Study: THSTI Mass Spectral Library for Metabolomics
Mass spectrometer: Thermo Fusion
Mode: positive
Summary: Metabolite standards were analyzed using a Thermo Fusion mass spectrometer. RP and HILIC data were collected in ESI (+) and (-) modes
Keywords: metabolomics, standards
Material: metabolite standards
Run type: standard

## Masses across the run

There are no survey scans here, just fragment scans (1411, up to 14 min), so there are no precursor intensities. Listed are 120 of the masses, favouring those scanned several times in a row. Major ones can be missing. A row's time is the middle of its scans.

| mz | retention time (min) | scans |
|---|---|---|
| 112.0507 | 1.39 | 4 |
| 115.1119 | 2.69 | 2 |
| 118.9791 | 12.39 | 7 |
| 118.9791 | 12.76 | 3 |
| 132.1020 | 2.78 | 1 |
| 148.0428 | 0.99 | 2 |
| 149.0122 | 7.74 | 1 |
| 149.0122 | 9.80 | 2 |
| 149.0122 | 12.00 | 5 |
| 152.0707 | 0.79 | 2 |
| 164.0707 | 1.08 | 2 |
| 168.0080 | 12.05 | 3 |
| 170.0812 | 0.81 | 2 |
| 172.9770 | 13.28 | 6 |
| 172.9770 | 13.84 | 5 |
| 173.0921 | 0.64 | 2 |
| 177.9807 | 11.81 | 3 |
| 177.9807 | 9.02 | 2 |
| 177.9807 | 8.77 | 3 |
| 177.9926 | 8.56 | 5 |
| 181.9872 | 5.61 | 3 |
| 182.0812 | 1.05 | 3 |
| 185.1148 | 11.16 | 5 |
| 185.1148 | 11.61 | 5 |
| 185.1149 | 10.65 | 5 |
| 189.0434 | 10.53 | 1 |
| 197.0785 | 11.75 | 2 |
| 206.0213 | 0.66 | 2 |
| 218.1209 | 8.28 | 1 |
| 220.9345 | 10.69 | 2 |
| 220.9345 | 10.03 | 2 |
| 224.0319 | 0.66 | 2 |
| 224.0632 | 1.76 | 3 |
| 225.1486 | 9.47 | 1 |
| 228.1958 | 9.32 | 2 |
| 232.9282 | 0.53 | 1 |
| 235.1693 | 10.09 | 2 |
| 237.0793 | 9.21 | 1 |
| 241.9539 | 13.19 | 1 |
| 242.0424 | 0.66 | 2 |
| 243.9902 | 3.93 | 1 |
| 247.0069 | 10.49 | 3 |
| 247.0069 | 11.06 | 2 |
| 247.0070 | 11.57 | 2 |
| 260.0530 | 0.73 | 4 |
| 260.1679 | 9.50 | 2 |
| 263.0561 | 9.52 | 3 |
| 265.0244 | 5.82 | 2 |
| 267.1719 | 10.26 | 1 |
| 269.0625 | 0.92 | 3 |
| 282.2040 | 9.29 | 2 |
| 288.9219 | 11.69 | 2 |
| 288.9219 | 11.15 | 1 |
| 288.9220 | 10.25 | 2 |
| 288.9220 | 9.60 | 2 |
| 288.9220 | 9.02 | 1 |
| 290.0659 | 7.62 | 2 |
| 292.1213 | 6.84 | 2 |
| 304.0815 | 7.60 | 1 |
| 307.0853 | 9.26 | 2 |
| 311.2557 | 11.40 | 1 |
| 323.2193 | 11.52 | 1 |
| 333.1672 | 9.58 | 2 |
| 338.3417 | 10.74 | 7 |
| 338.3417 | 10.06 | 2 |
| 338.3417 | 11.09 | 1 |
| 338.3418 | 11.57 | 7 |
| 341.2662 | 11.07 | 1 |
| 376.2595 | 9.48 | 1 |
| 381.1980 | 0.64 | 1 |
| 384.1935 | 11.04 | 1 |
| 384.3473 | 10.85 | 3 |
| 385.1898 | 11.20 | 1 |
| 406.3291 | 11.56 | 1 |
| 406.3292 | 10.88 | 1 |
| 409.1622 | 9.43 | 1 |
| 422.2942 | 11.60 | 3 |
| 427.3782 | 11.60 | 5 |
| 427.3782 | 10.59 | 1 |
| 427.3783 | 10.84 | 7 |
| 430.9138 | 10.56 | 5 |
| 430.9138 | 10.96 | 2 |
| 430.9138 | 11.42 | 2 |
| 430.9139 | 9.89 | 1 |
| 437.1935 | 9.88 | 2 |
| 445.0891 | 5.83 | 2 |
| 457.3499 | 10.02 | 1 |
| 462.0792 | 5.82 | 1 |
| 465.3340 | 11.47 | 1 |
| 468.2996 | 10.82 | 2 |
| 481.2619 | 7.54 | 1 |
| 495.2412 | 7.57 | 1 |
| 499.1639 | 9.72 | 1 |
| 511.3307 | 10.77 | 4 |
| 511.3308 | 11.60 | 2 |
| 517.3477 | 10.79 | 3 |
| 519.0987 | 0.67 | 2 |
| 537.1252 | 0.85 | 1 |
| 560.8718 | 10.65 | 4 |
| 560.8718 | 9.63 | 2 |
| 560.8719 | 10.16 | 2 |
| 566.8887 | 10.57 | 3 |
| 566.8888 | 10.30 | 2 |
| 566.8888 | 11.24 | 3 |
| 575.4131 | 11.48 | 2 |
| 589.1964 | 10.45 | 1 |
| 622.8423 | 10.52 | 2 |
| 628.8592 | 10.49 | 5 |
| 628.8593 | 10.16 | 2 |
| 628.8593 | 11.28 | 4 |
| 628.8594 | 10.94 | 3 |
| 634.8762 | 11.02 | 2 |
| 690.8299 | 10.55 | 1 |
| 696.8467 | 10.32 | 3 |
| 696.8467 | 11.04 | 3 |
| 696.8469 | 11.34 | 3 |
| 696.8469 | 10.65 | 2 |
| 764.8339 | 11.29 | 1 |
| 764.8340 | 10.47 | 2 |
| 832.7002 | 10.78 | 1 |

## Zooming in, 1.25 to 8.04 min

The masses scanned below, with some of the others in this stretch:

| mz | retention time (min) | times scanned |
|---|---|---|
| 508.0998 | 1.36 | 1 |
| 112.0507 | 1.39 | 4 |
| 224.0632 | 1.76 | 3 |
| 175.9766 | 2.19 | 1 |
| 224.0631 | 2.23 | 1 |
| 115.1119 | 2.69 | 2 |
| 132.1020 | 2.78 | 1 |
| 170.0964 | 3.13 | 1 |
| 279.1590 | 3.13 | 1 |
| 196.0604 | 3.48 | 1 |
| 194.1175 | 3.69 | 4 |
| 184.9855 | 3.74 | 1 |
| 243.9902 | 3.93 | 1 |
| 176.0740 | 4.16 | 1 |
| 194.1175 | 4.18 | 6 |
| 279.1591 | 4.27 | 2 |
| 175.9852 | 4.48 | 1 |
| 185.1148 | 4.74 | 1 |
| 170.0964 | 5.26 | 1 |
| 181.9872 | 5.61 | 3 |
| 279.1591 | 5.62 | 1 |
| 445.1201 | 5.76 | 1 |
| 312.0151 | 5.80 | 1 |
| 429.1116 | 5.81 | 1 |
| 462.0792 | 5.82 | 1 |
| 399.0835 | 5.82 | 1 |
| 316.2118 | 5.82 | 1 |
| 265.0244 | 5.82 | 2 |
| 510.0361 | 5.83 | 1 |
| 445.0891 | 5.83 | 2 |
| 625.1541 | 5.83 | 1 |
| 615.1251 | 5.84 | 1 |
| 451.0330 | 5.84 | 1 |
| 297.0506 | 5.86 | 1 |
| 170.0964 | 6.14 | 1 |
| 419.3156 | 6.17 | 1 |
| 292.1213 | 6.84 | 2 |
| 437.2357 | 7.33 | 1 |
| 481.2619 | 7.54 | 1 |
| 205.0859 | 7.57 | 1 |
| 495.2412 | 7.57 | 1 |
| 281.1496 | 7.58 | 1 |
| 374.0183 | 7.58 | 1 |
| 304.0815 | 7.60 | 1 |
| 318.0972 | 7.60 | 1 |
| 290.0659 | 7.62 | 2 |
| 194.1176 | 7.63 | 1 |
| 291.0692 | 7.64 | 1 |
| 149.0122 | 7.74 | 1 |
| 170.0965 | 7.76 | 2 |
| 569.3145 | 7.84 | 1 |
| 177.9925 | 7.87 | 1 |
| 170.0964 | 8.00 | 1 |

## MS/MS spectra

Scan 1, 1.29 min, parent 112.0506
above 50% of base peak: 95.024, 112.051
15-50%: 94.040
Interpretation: C4H6N3O+; most likely C4H5N3O as [M+H]+. No structure assigned. Confidence 1.00.
Ranked candidates for C4H5N3O [M+H]+: Cytosine, N=c1ccnc(O)[nH]1: 0.31 | Isocytosine, Nc1nc(=O)cc[nH]1: 0.09 | something else: 0.60
Assigned peaks: m/z 112.051 C4H6N3O+ precursor | m/z 95.024 C4H3N2O+ (loss of NH3) | m/z 94.040 C4H4N3+ (loss of H2O)

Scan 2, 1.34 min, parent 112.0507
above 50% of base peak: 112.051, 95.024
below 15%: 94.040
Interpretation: C4H6N3O+; most likely C4H5N3O as [M+H]+. No structure assigned. Confidence 1.00.
Ranked candidates for C4H5N3O [M+H]+: Cytosine, N=c1ccnc(O)[nH]1: 0.31 | Isocytosine, Nc1nc(=O)cc[nH]1: 0.09 | something else: 0.60
Assigned peaks: m/z 112.051 C4H6N3O+ precursor | m/z 95.024 C4H3N2O+ (loss of NH3) | m/z 94.040 C4H4N3+ (loss of H2O)

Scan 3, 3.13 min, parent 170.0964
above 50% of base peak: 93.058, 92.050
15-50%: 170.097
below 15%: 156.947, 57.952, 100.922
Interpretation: Ion formula C12H12N+; adduct and structure open. Confidence 1.00. Class: Benzene and substituted derivatives.
Assigned peaks: m/z 170.097 C12H12N+ precursor | m/z 93.058 C6H7N+• | m/z 92.050 C6H6N+ (loss of C6H6)

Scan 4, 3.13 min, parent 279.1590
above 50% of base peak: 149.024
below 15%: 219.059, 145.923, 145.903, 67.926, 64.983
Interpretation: C16H23O4+; most likely C16H22O4 as [M+H]+. No structure assigned. Confidence 0.96. Class: Benzene and substituted derivatives.
Assigned peaks: m/z 149.024 C8H5O3+

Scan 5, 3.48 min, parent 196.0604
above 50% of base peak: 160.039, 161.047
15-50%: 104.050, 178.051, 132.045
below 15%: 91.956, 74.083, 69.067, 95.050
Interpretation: C9H10NO4+; most likely C9H9NO4 as [M+H]+. No structure assigned. Confidence 0.93.
Ranked candidates for C9H9NO4 [M+H]+: 3-ethyl-2-nitrobenzoic acid, CCc1cccc(C(=O)O)c1[N+](=O)[O-]: 0.14 | 2-hydroxy-3H-isoquinoline-1,3,4-triol, OC1=c2ccccc2=C(O)N(O)C1O: 0.05 | 4,7,8-trihydroxy-3,4-dihydro-2H-isoquinolin-1-one, O=C1NCC(O)c2ccc(O)c(O)c21: 0.03 | 3-[4-hydroxy-3-(hydroxyamino)phenyl]prop-2-enoic acid, O=C(O)C=Cc1ccc(O)c(NO)c1: 0.03 | 4-[(E)-3-hydroxyprop-1-enyl]-2-nitrophenol, O=[N+]([O-])c1cc(C=CCO)ccc1O: 0.03 | something else: 0.72
Assigned peaks: m/z 178.051 C9H8NO3+ (loss of H2O) | m/z 161.047 C9H7NO2+• | m/z 160.039 C9H6NO2+ (loss of 2 H2O) | m/z 132.045 C8H6NO+ (loss of CH2O2 + H2O) | m/z 104.050 C7H6N+ (loss of C2H4O4) | m/z 95.050 C6H7O+

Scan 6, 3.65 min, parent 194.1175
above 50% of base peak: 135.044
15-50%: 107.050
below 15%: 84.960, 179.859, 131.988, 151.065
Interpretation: Ion formula C11H16NO2+; adduct and structure open. Confidence 0.99.
Assigned peaks: m/z 135.044 C8H7O2+ (loss of C3H9N) | m/z 107.050 C7H7O+ (loss of C4H9NO)

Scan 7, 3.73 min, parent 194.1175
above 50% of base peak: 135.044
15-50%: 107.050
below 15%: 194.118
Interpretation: Ion formula C11H16NO2+; adduct and structure open. Confidence 0.99.
Assigned peaks: m/z 194.118 C11H16NO2+ precursor | m/z 135.044 C8H7O2+ (loss of C3H9N) | m/z 107.050 C7H7O+ (loss of C4H9NO)

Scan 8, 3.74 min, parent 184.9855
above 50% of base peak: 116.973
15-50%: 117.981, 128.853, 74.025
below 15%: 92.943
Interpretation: Likely inorganic or metal-containing ion. Confidence 0.65.

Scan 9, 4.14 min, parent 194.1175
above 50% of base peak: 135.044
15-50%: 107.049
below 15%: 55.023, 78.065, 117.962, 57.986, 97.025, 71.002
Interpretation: Ion formula C11H16NO2+; adduct and structure open. Confidence 0.99.
Assigned peaks: m/z 135.044 C8H7O2+ (loss of C3H9N) | m/z 107.049 C7H7O+ (loss of C4H9NO)

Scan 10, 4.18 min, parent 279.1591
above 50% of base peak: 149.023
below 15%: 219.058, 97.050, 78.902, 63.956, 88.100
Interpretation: C16H23O4+; most likely C16H22O4 as [M+H]+. No structure assigned. Confidence 0.96. Class: Benzene and substituted derivatives.
Ranked candidates for C16H22O4 [M+H]+: Dibutyl phthalate, CCCCOC(=O)c1ccccc1C(=O)OCCCC: 0.35 | Diisobutyl phthalate, CC(C)COC(=O)c1ccccc1C(=O)OCC(C)C: 0.08 | Octyl hydrogen phthalate, CCCCCCCCOC(=O)c1ccccc1C(=O)O: 0.06 | 2-Methyl butyl propyl phthalate, CCCOC(=O)c1ccccc1C(=O)OCC(C)CC: 0.03 | something else: 0.48
Assigned peaks: m/z 149.023 C8H5O3+

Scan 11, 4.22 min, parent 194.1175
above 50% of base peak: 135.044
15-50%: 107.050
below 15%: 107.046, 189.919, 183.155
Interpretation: Ion formula C11H16NO2+; adduct and structure open. Confidence 0.99.
Assigned peaks: m/z 135.044 C8H7O2+ (loss of C3H9N) | m/z 107.050 C7H7O+ (loss of C4H9NO)

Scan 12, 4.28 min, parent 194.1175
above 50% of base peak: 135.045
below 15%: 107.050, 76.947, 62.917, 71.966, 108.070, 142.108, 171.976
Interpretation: Ion formula C11H16NO2+; adduct and structure open. Confidence 0.97.
Assigned peaks: m/z 135.045 C8H7O2+ (loss of C3H9N) | m/z 107.050 C7H7O+ (loss of C4H9NO)

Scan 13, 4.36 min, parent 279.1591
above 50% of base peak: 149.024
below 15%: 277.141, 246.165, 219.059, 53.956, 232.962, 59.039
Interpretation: C16H23O4+; most likely C16H22O4 as [M+H]+. No structure assigned. Confidence 0.96. Class: Benzene and substituted derivatives.
Assigned peaks: m/z 149.024 C8H5O3+

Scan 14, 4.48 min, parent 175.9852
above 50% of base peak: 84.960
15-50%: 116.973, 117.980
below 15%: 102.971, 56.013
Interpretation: Likely inorganic or metal-containing ion. Confidence 0.80.

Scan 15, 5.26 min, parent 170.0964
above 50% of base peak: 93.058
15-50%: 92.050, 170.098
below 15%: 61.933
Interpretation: Ion formula C12H12N+; adduct and structure open. Confidence 1.00.
Assigned peaks: m/z 170.098 C12H12N+ precursor | m/z 93.058 C6H7N+• | m/z 92.050 C6H6N+ (loss of C6H6)

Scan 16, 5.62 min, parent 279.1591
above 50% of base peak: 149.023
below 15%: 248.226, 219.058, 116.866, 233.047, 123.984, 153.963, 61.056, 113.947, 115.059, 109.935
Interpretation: C16H23O4+; most likely C16H22O4 as [M+H]+. No structure assigned. Confidence 0.94. Class: Benzene and substituted derivatives.
Assigned peaks: m/z 149.023 C8H5O3+

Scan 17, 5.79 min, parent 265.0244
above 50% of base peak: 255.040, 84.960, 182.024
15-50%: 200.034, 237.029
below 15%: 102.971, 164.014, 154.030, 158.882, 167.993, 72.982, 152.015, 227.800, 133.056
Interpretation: Reads as calcium adduct ion (CaC8H9N4O4+). Confidence 0.63.

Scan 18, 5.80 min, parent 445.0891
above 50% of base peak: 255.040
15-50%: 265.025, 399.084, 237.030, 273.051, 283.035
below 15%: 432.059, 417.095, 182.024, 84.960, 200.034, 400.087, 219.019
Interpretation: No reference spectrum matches. Tentative formulas, best first: C21H21N2O5S2+, score 0.66; C20H17N2O10+, score 0.18. Top candidate: [M+H]+ of C21H20N2O5S2. Assuming C21H21N2O5S2+: peaks explained: 417.095 C20H21N2O4S2+, 399.084 C20H19N2O3S2+, 273.051 C13H9N2O5+, 255.040 C13H7N2O4+, 200.034 C11H6NO3+. Losses from the precursor: CH2O2 to 399.084.

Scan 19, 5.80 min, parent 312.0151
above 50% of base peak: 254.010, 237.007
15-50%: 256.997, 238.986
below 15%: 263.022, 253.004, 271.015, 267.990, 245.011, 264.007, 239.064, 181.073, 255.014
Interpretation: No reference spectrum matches. Tentative formulas, best first: C10H11NNaO7S+, score 0.25.

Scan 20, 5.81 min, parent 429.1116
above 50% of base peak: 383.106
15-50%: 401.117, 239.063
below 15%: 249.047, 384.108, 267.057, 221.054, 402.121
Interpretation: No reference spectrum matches. Tentative formulas, best first: C24H18ClN4O2+, score 0.60. Top candidate: [M+H]+ of C24H17ClN4O2. Assuming C24H18ClN4O2+: assigned product ions: 401.117 C23H18ClN4O+, 383.106 C23H16ClN4+, 267.057 C17H12ClO+, 249.047 C17H10Cl+, 239.063 C16H12Cl+. Losses from the precursor: CO to 401.117, CH2O2 to 383.106.

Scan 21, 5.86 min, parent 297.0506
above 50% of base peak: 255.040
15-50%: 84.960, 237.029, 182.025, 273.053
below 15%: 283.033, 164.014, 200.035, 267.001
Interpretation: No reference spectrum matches. No formula scored well. Losses from the precursor: C2H2O to 255.040, C2H4O2 to 237.029.

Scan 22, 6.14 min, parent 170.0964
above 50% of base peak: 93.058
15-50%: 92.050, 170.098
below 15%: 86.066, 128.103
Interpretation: Ion formula C12H12N+; adduct and structure open. Confidence 1.00. Class: Benzene and substituted derivatives.
Assigned peaks: m/z 170.098 C12H12N+ precursor | m/z 93.058 C6H7N+• | m/z 92.050 C6H6N+ (loss of C6H6)

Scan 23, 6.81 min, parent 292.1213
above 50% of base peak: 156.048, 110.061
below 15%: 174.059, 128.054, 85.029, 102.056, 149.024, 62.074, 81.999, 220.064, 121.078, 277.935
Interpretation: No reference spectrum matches. No formula scored well.

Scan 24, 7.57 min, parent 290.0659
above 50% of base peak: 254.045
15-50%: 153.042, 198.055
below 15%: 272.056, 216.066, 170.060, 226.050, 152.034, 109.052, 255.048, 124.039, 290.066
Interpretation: C14H12NO6+; most likely C14H11NO6 as [M+H]+. No structure assigned. Confidence 0.99. Class: Benzene and substituted derivatives.
Ranked candidates for C14H11NO6 [M+H]+: 5-(3-carboxy-4-hydroxyanilino)-2-hydroxybenzoic acid, O=C(O)c1cc(Nc2ccc(O)c(C(=O)O)c2)ccc1O: 0.19 | something else: 0.81
Assigned peaks: m/z 290.066 C14H12NO6+ precursor | m/z 272.056 C14H10NO5+ (loss of H2O) | m/z 254.045 C14H8NO4+ (loss of 2 H2O) | m/z 226.050 C13H8NO3+ (loss of CH2O2 + H2O) | m/z 216.066 C12H10NO3+ (loss of C2H2O3) | m/z 198.055 C12H8NO2+ (loss of C2H4O4) | m/z 170.060 C11H8NO+ | m/z 153.042 C7H7NO3+• | m/z 152.034 C7H6NO3+ | m/z 124.039 C6H6NO2+

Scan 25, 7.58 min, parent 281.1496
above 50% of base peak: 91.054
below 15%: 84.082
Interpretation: C14H21N2O4+; most likely C14H20N2O4 as [M+H]+. No structure assigned. Confidence 0.74.
Ranked candidates for C14H20N2O4 [M+H]+: Z-Lys-OH, NCCCCC(NC(=O)OCc1ccccc1)C(=O)O: 0.42 | N6-(Benzyloxycarbonyl)-lysine(ZLys), NC(CCCCNC(=O)OCc1ccccc1)C(=O)O: 0.10 | CN(C(=O)OCc1ccccc1)C(CCCN)C(=O)O: 0.05 | something else: 0.43
Assigned peaks: m/z 91.054 C7H7+ | m/z 84.082 C5H10N+

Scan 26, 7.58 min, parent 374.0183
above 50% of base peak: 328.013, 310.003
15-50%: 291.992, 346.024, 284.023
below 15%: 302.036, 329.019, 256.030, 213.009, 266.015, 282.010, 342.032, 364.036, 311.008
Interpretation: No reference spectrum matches. Tentative formulas, best first: C13H12NO10S+, score 0.26. Losses from the precursor: CO to 346.024, CH2O2 to 328.013, CH2O2 + H2O to 310.003.

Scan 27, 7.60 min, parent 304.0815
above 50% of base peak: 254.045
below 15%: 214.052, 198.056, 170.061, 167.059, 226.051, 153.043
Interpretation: Best ion formula, uncertain: C15H14NO6+. Confidence 0.86.
Assigned peaks: m/z 254.045 C14H8NO4+ | m/z 226.051 C13H8NO3+ (loss of C2H6O3) | m/z 198.056 C12H8NO2+ | m/z 170.061 C11H8NO+

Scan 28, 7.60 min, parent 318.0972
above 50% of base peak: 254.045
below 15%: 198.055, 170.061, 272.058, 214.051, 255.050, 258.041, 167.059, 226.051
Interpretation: Ion formula C16H16NO6+; adduct and structure open. Confidence 0.91.
Assigned peaks: m/z 258.041 C13H8NO5+ (loss of C3H8O) | m/z 254.045 C14H8NO4+ | m/z 214.051 C12H8NO3+ | m/z 198.055 C12H8NO2+ | m/z 170.061 C11H8NO+

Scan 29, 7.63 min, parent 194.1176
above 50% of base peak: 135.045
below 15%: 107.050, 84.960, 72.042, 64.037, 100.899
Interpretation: Ion formula C11H16NO2+; adduct and structure open. Confidence 0.99.
Assigned peaks: m/z 135.045 C8H7O2+ (loss of C3H9N) | m/z 107.050 C7H7O+ (loss of C4H9NO)

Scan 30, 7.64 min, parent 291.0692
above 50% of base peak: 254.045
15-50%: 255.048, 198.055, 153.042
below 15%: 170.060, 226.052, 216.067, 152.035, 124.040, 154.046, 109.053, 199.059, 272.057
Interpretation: C14H12NO6+; most likely C14H11NO6 as [M+H]+. No structure assigned. Confidence 0.92. Class: Benzene and substituted derivatives. What was isolated is the M+1 isotope of that ion.

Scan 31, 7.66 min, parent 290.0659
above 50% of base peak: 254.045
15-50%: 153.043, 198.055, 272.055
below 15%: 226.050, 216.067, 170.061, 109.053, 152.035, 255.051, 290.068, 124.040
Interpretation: C14H12NO6+; most likely C14H11NO6 as [M+H]+. No structure assigned. Confidence 0.99. Class: Benzene and substituted derivatives.
Ranked candidates for C14H11NO6 [M+H]+: 5-(3-carboxy-4-hydroxyanilino)-2-hydroxybenzoic acid, O=C(O)c1cc(Nc2ccc(O)c(C(=O)O)c2)ccc1O: 0.19 | something else: 0.81
Assigned peaks: m/z 290.068 C14H12NO6+ precursor | m/z 272.055 C14H10NO5+ (loss of H2O) | m/z 254.045 C14H8NO4+ (loss of 2 H2O) | m/z 226.050 C13H8NO3+ (loss of CH2O2 + H2O) | m/z 198.055 C12H8NO2+ (loss of C2H4O4) | m/z 170.061 C11H8NO+ | m/z 153.043 C7H7NO3+• | m/z 152.035 C7H6NO3+

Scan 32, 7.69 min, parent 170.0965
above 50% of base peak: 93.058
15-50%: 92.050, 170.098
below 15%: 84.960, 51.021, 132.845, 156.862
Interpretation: Ion formula C12H12N+; adduct and structure open. Confidence 1.00. Class: Benzene and substituted derivatives.
Assigned peaks: m/z 170.098 C12H12N+ precursor | m/z 93.058 C6H7N+• | m/z 92.050 C6H6N+ (loss of C6H6)

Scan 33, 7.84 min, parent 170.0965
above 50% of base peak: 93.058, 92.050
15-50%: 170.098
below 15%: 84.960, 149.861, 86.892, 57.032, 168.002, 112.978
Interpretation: Ion formula C12H12N+; adduct and structure open. Confidence 1.00. Class: Benzene and substituted derivatives.
Assigned peaks: m/z 170.098 C12H12N+ precursor | m/z 93.058 C6H7N+• | m/z 92.050 C6H6N+ (loss of C6H6)

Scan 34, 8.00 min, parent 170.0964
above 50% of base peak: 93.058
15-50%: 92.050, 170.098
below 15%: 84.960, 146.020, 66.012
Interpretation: Ion formula C12H12N+; adduct and structure open. Confidence 1.00. Class: Benzene and substituted derivatives.
Assigned peaks: m/z 170.098 C12H12N+ precursor | m/z 93.058 C6H7N+• | m/z 92.050 C6H6N+ (loss of C6H6)

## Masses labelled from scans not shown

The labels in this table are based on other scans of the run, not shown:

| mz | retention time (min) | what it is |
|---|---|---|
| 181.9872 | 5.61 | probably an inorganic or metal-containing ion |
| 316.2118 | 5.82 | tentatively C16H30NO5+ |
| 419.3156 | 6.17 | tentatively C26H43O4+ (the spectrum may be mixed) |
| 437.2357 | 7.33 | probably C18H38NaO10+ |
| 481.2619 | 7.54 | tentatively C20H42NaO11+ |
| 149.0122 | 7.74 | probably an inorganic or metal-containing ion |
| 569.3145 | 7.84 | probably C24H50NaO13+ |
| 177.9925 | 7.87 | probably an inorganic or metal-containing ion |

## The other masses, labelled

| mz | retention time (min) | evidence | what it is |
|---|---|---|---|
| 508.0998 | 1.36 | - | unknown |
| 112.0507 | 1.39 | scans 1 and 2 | probably C4H5N3O [M+H]+ |
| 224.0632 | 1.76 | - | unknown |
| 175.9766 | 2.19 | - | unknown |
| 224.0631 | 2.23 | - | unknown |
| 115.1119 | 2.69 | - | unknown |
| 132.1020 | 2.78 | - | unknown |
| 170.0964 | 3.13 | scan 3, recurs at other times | C12H12N+ (perhaps background, or a peak's tail) |
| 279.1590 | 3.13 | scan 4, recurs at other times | probably C16H22O4 [M+H]+ (perhaps background, or a peak's tail) |
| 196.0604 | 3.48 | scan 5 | probably C9H9NO4 [M+H]+ |
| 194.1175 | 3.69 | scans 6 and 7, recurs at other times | C11H16NO2+ (perhaps background, or a peak's tail) |
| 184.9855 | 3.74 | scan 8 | probably an inorganic or metal-containing ion |
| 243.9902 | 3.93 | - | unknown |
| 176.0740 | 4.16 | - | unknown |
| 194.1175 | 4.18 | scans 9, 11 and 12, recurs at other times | C11H16NO2+ (perhaps background, or a peak's tail) |
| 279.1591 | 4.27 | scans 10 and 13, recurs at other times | probably C16H22O4 [M+H]+ (perhaps background, or a peak's tail) |
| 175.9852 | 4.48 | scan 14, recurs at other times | probably an inorganic or metal-containing ion (perhaps background, or a peak's tail) |
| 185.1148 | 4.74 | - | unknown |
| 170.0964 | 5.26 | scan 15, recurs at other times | C12H12N+ (perhaps background, or a peak's tail) |
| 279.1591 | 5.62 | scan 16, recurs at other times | probably C16H22O4 [M+H]+ (perhaps background, or a peak's tail) |
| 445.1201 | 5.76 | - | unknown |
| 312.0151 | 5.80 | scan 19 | unknown |
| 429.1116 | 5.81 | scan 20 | unknown |
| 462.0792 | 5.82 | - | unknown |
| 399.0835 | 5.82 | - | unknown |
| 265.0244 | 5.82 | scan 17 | probably a calcium adduct ion |
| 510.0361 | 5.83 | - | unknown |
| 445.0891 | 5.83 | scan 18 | unknown |
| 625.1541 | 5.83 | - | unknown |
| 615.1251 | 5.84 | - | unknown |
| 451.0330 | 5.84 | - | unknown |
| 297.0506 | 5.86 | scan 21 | unknown |
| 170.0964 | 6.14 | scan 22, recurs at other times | C12H12N+ (perhaps background, or a peak's tail) |
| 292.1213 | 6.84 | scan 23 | unknown |
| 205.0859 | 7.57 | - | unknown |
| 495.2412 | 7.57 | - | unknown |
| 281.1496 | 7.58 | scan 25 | probably C14H20N2O4 [M+H]+ |
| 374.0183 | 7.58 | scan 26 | unknown |
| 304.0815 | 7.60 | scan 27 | tentatively C15H14NO6+ |
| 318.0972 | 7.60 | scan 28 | C16H16NO6+ |
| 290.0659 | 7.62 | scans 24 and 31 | probably C14H11NO6 [M+H]+ |
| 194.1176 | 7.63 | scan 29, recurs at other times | C11H16NO2+ (perhaps background, or a peak's tail) |
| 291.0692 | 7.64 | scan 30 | perhaps an isotope peak of C14H12NO6+ |
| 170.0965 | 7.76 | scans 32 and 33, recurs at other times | C12H12N+ (perhaps background, or a peak's tail) |
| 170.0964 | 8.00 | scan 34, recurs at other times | C12H12N+ (perhaps background, or a peak's tail) |